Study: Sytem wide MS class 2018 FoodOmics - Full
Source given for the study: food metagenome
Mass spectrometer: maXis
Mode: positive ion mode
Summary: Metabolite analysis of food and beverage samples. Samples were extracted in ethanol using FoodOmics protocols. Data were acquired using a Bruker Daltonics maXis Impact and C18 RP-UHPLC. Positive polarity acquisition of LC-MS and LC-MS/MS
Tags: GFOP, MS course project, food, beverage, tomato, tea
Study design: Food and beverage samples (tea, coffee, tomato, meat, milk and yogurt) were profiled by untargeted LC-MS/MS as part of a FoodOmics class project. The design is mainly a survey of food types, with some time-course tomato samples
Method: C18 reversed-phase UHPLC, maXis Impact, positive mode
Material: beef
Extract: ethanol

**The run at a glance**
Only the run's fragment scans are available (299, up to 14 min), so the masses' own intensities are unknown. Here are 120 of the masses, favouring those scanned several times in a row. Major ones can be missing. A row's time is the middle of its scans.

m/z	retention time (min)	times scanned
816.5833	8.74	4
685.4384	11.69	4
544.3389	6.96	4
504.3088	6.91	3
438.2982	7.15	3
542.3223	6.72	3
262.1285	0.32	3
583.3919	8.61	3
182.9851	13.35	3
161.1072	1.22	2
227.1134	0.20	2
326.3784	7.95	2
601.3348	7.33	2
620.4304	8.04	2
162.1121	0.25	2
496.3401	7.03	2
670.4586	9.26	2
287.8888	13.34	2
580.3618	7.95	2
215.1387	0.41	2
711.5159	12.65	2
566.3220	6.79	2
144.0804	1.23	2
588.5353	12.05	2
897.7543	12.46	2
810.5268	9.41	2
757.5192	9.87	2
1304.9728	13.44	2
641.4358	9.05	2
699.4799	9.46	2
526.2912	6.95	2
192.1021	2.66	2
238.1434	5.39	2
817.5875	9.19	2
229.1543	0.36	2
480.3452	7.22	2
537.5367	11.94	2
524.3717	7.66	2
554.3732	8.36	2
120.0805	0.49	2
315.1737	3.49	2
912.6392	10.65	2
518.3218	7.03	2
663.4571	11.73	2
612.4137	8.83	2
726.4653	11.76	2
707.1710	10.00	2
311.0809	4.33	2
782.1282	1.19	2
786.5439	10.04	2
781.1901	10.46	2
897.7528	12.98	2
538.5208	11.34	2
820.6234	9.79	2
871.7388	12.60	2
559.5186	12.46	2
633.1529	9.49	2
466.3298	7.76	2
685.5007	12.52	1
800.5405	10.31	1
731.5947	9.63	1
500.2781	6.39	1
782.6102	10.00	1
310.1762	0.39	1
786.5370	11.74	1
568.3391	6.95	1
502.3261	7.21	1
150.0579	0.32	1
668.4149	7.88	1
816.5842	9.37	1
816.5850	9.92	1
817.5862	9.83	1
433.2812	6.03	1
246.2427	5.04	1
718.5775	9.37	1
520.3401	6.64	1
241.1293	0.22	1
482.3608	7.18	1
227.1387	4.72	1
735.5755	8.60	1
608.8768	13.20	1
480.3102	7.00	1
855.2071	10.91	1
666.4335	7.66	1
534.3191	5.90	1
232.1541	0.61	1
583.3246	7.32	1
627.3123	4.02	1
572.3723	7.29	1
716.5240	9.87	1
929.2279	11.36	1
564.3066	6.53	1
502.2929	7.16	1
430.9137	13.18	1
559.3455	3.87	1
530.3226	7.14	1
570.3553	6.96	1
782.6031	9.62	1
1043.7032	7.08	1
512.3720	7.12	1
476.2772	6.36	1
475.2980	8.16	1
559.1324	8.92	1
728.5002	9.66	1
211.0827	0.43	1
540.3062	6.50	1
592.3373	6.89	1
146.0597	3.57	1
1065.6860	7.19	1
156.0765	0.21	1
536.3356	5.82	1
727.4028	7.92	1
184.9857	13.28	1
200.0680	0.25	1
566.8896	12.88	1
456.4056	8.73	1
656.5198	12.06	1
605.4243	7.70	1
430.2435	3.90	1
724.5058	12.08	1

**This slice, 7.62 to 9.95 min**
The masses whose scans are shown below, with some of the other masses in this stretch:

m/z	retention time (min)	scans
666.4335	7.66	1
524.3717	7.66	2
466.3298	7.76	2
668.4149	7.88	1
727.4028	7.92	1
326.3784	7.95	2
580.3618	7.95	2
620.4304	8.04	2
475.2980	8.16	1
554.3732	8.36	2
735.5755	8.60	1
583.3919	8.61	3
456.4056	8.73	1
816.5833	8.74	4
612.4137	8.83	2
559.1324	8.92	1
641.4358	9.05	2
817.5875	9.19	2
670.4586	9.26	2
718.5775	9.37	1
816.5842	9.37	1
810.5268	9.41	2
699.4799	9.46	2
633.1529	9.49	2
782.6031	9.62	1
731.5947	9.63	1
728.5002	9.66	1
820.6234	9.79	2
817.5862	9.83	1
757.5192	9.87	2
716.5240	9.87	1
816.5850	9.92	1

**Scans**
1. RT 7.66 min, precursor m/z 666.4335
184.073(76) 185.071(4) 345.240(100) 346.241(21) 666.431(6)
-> The ion is C33H65NO10P+. Estimated probability 0.96. Class: Glycerophospholipids.
Peak assignments:
  666.431: precursor
  345.240: C22H33O3+

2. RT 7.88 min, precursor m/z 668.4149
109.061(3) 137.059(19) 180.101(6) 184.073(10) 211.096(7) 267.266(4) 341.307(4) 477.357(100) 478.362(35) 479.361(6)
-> Ranked ion formulas (unconfirmed): C39H58NO8+, score 0.09. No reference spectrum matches.

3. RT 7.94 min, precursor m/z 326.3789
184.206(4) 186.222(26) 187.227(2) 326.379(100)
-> [M]+ of C22H48N: Didecyl-dimethylammonium, CCCCCCCCCC[N+](C)(C)CCCCCCCCCC, or an isomer much like it. Estimated probability 0.96. Class: Organonitrogen compounds.
Peak assignments:
  326.379: precursor
  186.222: C12H28N+
  184.206: C12H26N+

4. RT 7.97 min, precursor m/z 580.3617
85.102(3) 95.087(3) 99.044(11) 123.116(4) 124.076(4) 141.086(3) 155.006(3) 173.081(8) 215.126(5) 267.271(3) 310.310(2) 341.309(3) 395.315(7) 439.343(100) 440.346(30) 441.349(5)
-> The ion is C28H55NO9P+. Estimated probability 0.98. Class: Glycerophospholipids.
Peak assignments:
  439.343: C26H47O5+
  395.315: C24H43O4+
  215.126: C11H19O4+
  173.081: C8H13O4+
  99.044: C5H7O2+

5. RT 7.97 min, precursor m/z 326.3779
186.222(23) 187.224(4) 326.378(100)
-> [M]+ of C22H48N: Didecyl-dimethylammonium, CCCCCCCCCC[N+](C)(C)CCCCCCCCCC, or an isomer much like it. Estimated probability 0.96. Class: Organonitrogen compounds.
Peak assignments:
  326.378: precursor
  186.222: C12H28N+

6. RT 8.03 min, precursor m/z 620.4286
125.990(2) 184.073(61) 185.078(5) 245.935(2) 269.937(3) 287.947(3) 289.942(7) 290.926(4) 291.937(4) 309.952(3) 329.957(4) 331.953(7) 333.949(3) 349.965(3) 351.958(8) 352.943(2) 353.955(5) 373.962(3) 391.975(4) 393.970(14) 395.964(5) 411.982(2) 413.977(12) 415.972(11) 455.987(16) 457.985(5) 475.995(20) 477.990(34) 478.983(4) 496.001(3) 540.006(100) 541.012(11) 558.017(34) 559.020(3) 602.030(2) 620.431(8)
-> Lipid: PC 24:1 (C32H62NO8P, [M+H]+).

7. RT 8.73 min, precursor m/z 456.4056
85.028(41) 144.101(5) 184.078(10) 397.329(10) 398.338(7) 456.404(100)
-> Level 3: CAR 20:0 | C27H53NO4 | [M+H]+.
Peak assignments:
  456.404: precursor
  397.329: C24H45O4+ (C3H9N lost)
  144.101: C7H14NO2+
  85.028: C4H5O2+

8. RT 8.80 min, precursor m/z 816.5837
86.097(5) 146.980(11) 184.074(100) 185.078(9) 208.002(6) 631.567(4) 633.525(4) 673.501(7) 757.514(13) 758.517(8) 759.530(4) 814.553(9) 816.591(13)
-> Best ion formula, uncertain: C46H84NNaO7P+. Estimated probability 0.85. Class: Glycerophospholipids.
Peak assignments:
  816.591: precursor
  759.530: C43H77NaO7P+ (C3H7N lost)
  757.514: C43H75NaO7P+ (C3H9N lost)
  86.097: C5H12N+

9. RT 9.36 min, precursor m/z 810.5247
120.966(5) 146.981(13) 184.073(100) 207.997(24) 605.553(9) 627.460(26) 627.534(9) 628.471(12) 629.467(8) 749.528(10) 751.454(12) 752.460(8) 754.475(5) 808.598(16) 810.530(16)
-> Probably PS 38:5, C44H76NO10P, as [M+H]+. Estimated probability 0.82.
Peak assignments:
  810.530: precursor
  751.454: C41H68O10P+ (C3H9N lost)
  627.534: C41H71O4+

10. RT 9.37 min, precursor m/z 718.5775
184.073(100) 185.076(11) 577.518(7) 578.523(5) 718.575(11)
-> Probably PC O-32:1, C40H80NO7P, as [M+H]+. Estimated probability 0.88.
Peak assignments:
  718.575: precursor
  578.523: C33H73NO4P+
  577.518: C37H69O4+

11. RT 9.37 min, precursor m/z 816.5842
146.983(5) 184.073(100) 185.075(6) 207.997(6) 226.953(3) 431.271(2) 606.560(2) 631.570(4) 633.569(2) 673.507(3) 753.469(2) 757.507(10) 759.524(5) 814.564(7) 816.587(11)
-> Best ion formula, uncertain: C46H84NNaO7P+. Estimated probability 0.85. Class: Glycerophospholipids.
Peak assignments:
  816.587: precursor
  759.524: C43H77NaO7P+ (C3H7N lost)
  757.507: C43H75NaO7P+ (C3H9N lost)
  207.997: C3H8NNaO6P+
  146.983: C4H4O4P+

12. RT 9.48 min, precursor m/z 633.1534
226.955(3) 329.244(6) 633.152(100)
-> Likely siloxane background ion. A better scan would help confirm this. Estimated probability 0.90.

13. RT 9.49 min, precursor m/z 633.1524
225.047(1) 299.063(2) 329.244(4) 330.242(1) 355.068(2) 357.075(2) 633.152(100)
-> Likely siloxane background ion. A better scan would help confirm this. Estimated probability 0.93.

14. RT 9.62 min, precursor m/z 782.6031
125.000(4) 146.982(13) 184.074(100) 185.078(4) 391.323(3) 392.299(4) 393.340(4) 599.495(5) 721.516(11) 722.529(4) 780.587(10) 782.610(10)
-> Best ion formula, uncertain: C45H85NO7P+. Estimated probability 0.85.

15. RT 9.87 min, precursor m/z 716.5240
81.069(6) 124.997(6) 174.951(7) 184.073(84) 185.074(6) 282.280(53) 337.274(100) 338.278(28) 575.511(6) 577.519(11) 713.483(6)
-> The ion is C39H75NO8P+. Estimated probability 0.99. Class: Glycerophospholipids.
Peak assignments:
  577.519: C37H69O4+
  337.274: C21H37O3+
  282.280: C18H36NO+
  81.069: C6H9+

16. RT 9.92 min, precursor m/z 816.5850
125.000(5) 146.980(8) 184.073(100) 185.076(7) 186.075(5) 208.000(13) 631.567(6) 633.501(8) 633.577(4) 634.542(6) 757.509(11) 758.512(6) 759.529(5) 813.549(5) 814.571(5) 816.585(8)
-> Best ion formula, uncertain: C46H84NNaO7P+. Estimated probability 0.85. Class: Glycerophospholipids.
Peak assignments:
  816.585: precursor
  759.529: C43H77NaO7P+ (C3H7N lost)
  758.512: C42H74NNaO7P+ (C4H10 lost)
  757.509: C43H75NaO7P+ (C3H9N lost)

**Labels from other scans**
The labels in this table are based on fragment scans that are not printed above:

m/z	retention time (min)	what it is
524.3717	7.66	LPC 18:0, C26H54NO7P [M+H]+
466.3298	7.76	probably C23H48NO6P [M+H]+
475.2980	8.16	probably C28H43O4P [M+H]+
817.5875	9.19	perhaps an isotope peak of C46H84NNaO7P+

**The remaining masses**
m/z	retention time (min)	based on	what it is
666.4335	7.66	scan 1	C33H65NO10P+
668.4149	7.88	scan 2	unknown
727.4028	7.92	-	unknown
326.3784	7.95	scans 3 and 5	Didecyl-dimethylammonium or an isomer, C22H48N [M]+, usually a lab contaminant
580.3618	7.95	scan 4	C28H55NO9P+
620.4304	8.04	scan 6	PC 24:1, C32H62NO8P [M+H]+
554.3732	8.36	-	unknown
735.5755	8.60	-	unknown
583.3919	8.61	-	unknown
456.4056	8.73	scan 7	CAR 20:0, C27H53NO4 [M+H]+
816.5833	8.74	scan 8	tentatively C46H84NNaO7P+
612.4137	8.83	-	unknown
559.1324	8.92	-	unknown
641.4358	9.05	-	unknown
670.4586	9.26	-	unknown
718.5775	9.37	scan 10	likely PC O-32:1, C40H80NO7P [M+H]+
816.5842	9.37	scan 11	tentatively C46H84NNaO7P+
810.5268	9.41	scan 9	likely PS 38:5, C44H76NO10P [M+H]+
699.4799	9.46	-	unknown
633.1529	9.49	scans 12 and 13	probably a siloxane background ion
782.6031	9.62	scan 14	tentatively C45H85NO7P+
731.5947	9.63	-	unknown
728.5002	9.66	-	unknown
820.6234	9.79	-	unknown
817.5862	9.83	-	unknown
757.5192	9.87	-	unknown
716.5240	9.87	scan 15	C39H75NO8P+
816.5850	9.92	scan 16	tentatively C46H84NNaO7P+